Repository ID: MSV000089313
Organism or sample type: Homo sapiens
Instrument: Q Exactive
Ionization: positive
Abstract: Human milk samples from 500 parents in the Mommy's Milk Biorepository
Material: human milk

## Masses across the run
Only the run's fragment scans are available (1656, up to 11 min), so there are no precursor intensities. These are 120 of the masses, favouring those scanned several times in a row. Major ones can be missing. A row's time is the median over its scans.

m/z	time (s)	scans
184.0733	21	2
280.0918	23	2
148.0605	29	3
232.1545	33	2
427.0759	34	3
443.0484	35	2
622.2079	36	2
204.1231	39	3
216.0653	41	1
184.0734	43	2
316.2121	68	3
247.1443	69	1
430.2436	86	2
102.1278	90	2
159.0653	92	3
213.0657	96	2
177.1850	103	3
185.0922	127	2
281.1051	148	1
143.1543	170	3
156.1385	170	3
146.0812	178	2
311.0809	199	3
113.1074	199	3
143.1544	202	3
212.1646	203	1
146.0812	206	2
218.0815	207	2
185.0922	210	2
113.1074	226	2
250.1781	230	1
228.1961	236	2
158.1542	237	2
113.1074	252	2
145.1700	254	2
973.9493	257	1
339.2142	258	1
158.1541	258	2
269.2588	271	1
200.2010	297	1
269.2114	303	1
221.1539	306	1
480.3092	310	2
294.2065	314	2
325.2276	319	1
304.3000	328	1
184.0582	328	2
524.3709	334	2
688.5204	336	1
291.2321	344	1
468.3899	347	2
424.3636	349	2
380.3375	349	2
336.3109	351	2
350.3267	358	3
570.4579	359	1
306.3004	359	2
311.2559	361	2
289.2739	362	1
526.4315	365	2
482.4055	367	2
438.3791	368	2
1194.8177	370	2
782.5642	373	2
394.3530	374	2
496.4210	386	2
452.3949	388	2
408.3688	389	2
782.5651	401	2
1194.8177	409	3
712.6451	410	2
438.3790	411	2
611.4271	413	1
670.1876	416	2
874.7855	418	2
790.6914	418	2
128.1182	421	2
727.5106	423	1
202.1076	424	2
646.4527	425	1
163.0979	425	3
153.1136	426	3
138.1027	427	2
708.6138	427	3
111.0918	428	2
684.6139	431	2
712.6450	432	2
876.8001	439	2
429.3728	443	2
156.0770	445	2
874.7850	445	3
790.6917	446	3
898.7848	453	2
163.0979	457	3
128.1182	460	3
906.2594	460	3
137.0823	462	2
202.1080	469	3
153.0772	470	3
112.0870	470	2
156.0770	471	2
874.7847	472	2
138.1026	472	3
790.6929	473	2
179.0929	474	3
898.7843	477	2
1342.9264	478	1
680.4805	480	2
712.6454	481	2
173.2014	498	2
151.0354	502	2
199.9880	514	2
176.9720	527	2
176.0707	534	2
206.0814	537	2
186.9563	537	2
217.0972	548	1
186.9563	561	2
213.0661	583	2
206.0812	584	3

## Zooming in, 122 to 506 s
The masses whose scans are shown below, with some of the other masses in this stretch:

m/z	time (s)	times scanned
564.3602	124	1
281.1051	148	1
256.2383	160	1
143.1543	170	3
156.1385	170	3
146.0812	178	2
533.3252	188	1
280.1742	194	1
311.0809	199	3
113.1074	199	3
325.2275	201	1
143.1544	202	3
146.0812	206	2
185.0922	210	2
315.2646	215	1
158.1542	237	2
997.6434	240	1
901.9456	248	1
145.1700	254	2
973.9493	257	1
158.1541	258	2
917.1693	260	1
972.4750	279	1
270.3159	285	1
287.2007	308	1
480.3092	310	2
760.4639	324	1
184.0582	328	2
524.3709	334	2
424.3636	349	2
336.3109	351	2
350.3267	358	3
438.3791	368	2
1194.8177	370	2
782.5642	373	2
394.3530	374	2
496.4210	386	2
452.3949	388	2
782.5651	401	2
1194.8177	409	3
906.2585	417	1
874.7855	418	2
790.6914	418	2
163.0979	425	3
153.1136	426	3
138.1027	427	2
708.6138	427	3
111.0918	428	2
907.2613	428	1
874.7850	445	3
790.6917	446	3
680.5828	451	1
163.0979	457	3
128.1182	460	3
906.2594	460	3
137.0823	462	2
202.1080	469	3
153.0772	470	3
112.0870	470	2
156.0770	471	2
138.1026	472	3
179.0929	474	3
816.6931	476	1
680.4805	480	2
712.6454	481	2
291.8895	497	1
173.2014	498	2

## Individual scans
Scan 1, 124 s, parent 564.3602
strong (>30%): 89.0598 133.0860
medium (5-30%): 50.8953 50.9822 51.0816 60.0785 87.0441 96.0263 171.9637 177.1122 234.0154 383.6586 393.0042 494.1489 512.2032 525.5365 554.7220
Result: Low-mass fragments fit 133.0860 C6H13O3+, 89.0598 C4H9O2+, 87.0441 C4H7O2+.

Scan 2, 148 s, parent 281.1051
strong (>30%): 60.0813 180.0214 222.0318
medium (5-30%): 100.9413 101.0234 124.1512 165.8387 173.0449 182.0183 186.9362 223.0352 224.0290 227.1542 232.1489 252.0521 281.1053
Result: Losses from the precursor: C3H9N to 222.0318. Low-mass fragments fit 101.0234 C4H5O3+, 60.0813 C3H10N+. Candidate ion formulas, none certain: C14H18ClN2O2+, score 0.31.

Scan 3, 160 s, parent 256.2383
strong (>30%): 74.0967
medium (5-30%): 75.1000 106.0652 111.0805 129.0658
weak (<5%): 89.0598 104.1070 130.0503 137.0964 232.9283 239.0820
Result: Low-mass fragments fit 111.0805 C7H11O+, 74.0967 C4H12N+. Candidate ion formulas, none certain: C14H30N3O+, score 0.41.

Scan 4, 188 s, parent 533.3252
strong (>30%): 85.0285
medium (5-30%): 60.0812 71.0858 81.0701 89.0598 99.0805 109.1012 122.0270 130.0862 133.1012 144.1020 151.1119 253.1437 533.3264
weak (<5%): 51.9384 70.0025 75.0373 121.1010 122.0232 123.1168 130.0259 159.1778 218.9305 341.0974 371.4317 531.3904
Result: Low-mass fragments fit 151.1119 C10H15O+, 144.1020 C7H14NO2+, 133.1012 C10H13+, 130.0862 C6H12NO2+, 109.1012 C8H13+, 99.0805 C6H11O+, 89.0598 C4H9O2+, 85.0285 C4H5O2+, 81.0701 C6H9+, 71.0858 C5H11+, 60.0812 C3H10N+. Candidate ion formulas, none certain: C26H49N2O7S+, score 0.31.

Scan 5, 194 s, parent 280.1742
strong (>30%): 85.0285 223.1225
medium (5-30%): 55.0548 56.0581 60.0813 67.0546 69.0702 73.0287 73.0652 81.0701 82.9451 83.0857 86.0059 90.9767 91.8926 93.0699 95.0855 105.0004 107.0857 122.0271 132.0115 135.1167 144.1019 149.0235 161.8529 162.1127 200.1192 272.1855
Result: Low-mass fragments fit 162.1127 C7H16NO3+, 144.1019 C7H14NO2+, 135.1167 C10H15+, 107.0857 C8H11+, 95.0855 C7H11+, 93.0699 C7H9+, 83.0857 C6H11+, 81.0701 C6H9+, 73.0652 C4H9O+, 73.0287 C3H5O2+, 69.0702 C5H9+, 67.0546 C5H7+, 60.0813 C3H10N+.

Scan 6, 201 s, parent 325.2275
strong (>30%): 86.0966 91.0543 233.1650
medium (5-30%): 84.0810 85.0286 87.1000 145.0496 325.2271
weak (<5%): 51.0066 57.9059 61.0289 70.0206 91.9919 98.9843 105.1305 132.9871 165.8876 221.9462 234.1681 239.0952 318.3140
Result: Tentatively Denatonium, CC[N+](CC)(CC(=O)Nc1c(C)cccc1C)Cc1ccccc1 (C21H29N2O, [M]+). The call may need more than this one scan.
Annotated peaks: 325.2271 = C21H29N2O+ (precursor); 233.1650 = C14H21N2O+; 91.0543 = C7H7+; 86.0966 = C5H12N+; 84.0810 = C5H10N+
Ranked candidates for C21H29N2O [M]+: Denatonium, CC[N+](CC)(CC(=O)Nc1c(C)cccc1C)Cc1ccccc1, p=55%; none of these, p=45%

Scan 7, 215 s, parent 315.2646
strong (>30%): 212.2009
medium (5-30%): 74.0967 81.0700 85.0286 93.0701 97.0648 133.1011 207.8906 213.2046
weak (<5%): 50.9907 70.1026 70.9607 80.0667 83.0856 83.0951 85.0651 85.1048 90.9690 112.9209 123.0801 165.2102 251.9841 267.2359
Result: Ion C17H35N2O3+, likely [M+H]+ of C17H34N2O3; structure open.
Annotated peaks: 212.2009 = C13H26NO+; 133.1011 = C10H13+; 123.0801 = C8H11O+; 97.0648 = C6H9O+; 93.0701 = C7H9+; 85.0651 = C5H9O+; 85.0286 = C4H5O2+; 83.0856 = C6H11+; 81.0700 = C6H9+; 74.0967 = C4H12N+
Ranked candidates for C17H34N2O3 [M+H]+: 2-[3-(decanoylamino)propyl-dimethylazaniumyl]acetate, CCCCCCCCCC(=O)NCCC[N+](C)(C)CC(=O)[O-], p=29%; none of these, p=71%

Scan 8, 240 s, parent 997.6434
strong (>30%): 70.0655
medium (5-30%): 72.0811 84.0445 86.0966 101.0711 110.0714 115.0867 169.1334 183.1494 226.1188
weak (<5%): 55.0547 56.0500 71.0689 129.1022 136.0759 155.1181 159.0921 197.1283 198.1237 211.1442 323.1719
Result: Low-mass fragments fit 169.1334 C9H17N2O+, 115.0867 C5H11N2O+, 110.0714 C5H8N3+, 101.0711 C4H9N2O+, 86.0966 C5H12N+, 84.0445 C4H6NO+, 72.0811 C4H10N+, 70.0655 C4H8N+.

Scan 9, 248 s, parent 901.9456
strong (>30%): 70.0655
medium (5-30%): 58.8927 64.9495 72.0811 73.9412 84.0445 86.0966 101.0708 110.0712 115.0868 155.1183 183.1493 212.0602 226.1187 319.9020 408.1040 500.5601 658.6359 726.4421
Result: Low-mass fragments fit 155.1183 C8H15N2O+, 115.0868 C5H11N2O+, 110.0712 C5H8N3+, 101.0708 C4H9N2O+, 86.0966 C5H12N+, 84.0445 C4H6NO+, 72.0811 C4H10N+, 70.0655 C4H8N+.

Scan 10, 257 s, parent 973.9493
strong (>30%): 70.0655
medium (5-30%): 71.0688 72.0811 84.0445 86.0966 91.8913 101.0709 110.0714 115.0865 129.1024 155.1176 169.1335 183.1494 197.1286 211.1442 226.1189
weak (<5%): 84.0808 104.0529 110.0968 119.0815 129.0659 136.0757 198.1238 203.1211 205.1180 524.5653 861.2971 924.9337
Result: Low-mass fragments fit 169.1335 C9H17N2O+, 155.1176 C8H15N2O+, 129.1024 C6H13N2O+, 115.0865 C5H11N2O+, 110.0714 C5H8N3+, 101.0709 C4H9N2O+, 86.0966 C5H12N+, 84.0445 C4H6NO+, 72.0811 C4H10N+, 70.0655 C4H8N+.

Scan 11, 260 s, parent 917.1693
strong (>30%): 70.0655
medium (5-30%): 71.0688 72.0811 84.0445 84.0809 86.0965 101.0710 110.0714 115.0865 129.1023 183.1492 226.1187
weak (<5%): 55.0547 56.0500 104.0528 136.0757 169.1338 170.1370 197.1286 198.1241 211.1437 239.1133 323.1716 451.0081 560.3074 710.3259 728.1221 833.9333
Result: Low-mass fragments fit 129.1023 C6H13N2O+, 115.0865 C5H11N2O+, 110.0714 C5H8N3+, 101.0710 C4H9N2O+, 86.0965 C5H12N+, 84.0809 C5H10N+, 84.0445 C4H6NO+, 72.0811 C4H10N+, 70.0655 C4H8N+.

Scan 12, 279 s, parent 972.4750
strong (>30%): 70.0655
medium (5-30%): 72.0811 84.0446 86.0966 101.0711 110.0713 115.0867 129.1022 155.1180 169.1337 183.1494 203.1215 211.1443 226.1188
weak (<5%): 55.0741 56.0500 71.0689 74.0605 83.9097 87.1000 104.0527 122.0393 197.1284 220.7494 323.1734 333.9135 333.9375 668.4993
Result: Low-mass fragments fit 169.1337 C9H17N2O+, 155.1180 C8H15N2O+, 129.1022 C6H13N2O+, 115.0867 C5H11N2O+, 110.0713 C5H8N3+, 101.0711 C4H9N2O+, 86.0966 C5H12N+, 84.0446 C4H6NO+, 72.0811 C4H10N+, 70.0655 C4H8N+.

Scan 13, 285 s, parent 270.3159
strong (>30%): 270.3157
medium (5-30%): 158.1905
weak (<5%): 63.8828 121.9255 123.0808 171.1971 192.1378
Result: Ion formula probably C18H40N+. Class: Organonitrogen compounds.
Annotated peaks: 270.3157 = C18H40N+ (precursor); 158.1905 = C10H24N+

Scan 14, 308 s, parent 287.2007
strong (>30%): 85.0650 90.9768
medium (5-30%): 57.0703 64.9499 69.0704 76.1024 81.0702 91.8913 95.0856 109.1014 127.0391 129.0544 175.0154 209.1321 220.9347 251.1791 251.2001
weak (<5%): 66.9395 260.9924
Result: Ion formula probably C19H27O2+. The call may need more than this one scan. Much of the strong signal is not assigned to this ion.

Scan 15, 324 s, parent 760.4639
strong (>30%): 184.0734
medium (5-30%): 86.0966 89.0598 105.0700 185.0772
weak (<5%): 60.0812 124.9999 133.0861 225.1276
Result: Low-mass fragments fit 105.0700 C8H9+, 89.0598 C4H9O2+, 86.0966 C5H12N+.

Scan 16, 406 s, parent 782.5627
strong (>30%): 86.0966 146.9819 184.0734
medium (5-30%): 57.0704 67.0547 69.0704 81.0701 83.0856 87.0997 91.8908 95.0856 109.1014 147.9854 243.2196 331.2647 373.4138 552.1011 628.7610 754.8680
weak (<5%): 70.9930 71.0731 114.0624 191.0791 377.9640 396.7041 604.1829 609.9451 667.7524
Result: Low-mass fragments fit 109.1014 C8H13+, 95.0856 C7H11+, 86.0966 C5H12N+, 83.0856 C6H11+, 81.0701 C6H9+, 69.0704 C5H9+, 67.0547 C5H7+.

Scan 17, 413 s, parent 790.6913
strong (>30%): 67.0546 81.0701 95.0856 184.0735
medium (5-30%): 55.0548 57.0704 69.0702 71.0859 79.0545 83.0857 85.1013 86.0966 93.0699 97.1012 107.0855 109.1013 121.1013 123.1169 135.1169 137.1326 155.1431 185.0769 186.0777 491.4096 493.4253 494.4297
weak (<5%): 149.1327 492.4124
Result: triacylglycerol; TG 46:3; C49H88O6; [M+NH4]+. Sum composition; the individual chains are not resolved.
Annotated peaks: 493.4253 = C31H57O4+; 491.4096 = C31H55O4+; 155.1431 = C10H19O+; 149.1327 = C11H17+; 137.1326 = C10H17+; 135.1169 = C10H15+; 123.1169 = C9H15+; 121.1013 = C9H13+; 109.1013 = C8H13+; 107.0855 = C8H11+; 97.1012 = C7H13+; 95.0856 = C7H11+; 93.0699 = C7H9+; 85.1013 = C6H13+; 83.0857 = C6H11+; 81.0701 = C6H9+; 79.0545 = C6H7+; 71.0859 = C5H11+; 69.0702 = C5H9+; 67.0546 = C5H7+; 57.0704 = C4H9+; 55.0548 = C4H7+

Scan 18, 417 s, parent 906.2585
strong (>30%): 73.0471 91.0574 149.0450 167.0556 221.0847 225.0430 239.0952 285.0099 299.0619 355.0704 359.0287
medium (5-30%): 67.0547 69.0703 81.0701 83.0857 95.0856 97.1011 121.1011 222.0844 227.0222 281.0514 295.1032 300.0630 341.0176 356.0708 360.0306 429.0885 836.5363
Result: Low-mass fragments fit 149.0450 C5H9O5+, 121.1011 C9H13+, 97.1011 C7H13+, 95.0856 C7H11+, 83.0857 C6H11+, 81.0701 C6H9+, 69.0703 C5H9+, 67.0547 C5H7+.

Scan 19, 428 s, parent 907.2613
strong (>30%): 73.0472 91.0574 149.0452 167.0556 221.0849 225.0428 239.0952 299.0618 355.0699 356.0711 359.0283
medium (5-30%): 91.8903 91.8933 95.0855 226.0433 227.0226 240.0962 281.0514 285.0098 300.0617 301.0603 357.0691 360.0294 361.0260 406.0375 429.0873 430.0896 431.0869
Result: Low-mass fragments fit 95.0855 C7H11+.

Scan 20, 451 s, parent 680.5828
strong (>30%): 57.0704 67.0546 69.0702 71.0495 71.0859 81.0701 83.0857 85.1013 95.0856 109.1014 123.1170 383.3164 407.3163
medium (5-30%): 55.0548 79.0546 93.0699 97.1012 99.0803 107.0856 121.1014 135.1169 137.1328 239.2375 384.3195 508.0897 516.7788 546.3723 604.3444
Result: Ion C41H78NO6+, likely [M+NH4]+ of C41H74O6; structure open. Class: Glycerolipids.
Annotated peaks: 407.3163 = C25H43O4+; 383.3164 = C23H43O4+; 239.2375 = C16H31O+; 137.1328 = C10H17+; 135.1169 = C10H15+; 123.1170 = C9H15+; 121.1014 = C9H13+; 109.1014 = C8H13+; 107.0856 = C8H11+; 99.0803 = C6H11O+; 97.1012 = C7H13+; 95.0856 = C7H11+; 93.0699 = C7H9+; 85.1013 = C6H13+; 83.0857 = C6H11+; 81.0701 = C6H9+; 79.0546 = C6H7+; 71.0859 = C5H11+; 71.0495 = C4H7O+; 69.0702 = C5H9+; 67.0546 = C5H7+; 57.0704 = C4H9+; 55.0548 = C4H7+

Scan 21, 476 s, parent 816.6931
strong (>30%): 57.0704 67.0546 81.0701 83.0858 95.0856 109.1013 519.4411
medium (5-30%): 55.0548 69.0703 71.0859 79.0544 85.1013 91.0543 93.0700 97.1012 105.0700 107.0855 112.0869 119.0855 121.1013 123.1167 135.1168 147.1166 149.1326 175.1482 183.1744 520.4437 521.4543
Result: Low-mass fragments fit 149.1326 C11H17+, 147.1166 C11H15+, 135.1168 C10H15+, 123.1167 C9H15+, 121.1013 C9H13+, 119.0855 C9H11+, 112.0869 C5H10N3+, 109.1013 C8H13+, 107.0855 C8H11+, 105.0700 C8H9+, 97.1012 C7H13+, 95.0856 C7H11+, 93.0700 C7H9+, 91.0543 C7H7+, 85.1013 C6H13+, 83.0858 C6H11+, 81.0701 C6H9+, 79.0544 C6H7+, 71.0859 C5H11+, 69.0703 C5H9+, 67.0546 C5H7+.

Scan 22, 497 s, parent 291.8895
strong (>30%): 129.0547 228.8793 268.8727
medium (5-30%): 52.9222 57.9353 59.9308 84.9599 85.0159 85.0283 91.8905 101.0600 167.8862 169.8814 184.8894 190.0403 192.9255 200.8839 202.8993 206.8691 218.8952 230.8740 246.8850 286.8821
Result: Reads as inorganic or metal-containing ion.

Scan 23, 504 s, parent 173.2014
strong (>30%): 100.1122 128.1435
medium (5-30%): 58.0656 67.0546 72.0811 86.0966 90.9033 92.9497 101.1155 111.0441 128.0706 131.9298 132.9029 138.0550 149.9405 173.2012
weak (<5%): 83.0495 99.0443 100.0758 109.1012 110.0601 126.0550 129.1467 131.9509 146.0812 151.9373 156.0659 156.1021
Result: Ion C10H25N2+, likely [M+H]+ of C10H24N2; structure open. Class: Organonitrogen compounds. This scan alone may not settle the call.
Annotated peaks: 173.2012 = C10H25N2+ (precursor); 128.1435 = C8H18N+; 100.1122 = C6H14N+; 86.0966 = C5H12N+; 72.0811 = C4H10N+; 67.0546 = C5H7+; 58.0656 = C3H8N+

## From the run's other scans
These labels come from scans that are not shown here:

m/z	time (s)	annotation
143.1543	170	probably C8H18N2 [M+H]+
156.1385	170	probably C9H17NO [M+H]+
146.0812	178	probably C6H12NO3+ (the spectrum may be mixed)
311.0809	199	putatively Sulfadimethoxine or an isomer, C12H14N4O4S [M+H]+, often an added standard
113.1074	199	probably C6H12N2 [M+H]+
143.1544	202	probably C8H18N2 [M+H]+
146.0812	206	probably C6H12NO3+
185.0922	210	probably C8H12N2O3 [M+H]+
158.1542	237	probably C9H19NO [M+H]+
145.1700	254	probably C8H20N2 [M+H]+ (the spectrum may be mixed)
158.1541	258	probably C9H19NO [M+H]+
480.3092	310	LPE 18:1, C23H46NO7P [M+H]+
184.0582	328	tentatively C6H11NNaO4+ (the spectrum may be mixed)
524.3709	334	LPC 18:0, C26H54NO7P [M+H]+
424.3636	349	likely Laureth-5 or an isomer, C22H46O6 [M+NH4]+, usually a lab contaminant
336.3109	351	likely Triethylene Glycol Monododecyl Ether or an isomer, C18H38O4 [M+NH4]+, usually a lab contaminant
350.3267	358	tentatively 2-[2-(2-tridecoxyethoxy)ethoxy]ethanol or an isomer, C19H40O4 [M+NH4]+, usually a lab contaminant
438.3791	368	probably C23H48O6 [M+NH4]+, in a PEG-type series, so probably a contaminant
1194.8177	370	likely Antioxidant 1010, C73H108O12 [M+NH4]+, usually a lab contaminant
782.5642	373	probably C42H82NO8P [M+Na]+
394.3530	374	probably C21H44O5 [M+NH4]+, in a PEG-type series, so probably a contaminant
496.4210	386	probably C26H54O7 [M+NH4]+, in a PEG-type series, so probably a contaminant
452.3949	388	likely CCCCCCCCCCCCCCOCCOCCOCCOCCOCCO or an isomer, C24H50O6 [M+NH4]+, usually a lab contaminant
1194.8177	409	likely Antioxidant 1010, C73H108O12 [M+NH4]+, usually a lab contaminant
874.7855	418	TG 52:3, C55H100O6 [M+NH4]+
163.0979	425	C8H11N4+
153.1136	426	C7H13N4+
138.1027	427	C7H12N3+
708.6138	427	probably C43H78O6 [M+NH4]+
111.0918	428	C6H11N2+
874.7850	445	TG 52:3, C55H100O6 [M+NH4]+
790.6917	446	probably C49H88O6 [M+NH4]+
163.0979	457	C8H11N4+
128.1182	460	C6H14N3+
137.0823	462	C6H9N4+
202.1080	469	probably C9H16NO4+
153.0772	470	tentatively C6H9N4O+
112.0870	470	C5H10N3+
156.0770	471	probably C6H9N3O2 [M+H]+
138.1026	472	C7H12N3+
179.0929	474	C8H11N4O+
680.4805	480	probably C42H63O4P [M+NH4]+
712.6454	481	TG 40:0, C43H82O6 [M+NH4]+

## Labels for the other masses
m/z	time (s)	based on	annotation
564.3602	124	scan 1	unknown
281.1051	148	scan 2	unknown
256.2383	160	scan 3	unknown
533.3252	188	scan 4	unknown
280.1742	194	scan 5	unknown
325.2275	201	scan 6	tentatively Denatonium, C21H29N2O [M]+, usually a lab contaminant
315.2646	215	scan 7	probably C17H34N2O3 [M+H]+
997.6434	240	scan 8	unknown
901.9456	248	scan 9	unknown
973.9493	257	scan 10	unknown
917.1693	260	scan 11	unknown
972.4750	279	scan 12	unknown
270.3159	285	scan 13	tentatively C18H40N+
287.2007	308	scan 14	tentatively C19H27O2+ (the spectrum may be mixed)
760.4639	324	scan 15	unknown
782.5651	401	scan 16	unknown
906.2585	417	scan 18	unknown
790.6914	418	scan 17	TG 46:3, C49H88O6 [M+NH4]+
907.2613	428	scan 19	unknown
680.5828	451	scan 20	probably C41H74O6 [M+NH4]+
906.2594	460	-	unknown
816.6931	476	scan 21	unknown
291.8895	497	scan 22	probably an inorganic or metal-containing ion
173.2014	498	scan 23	probably C10H24N2 [M+H]+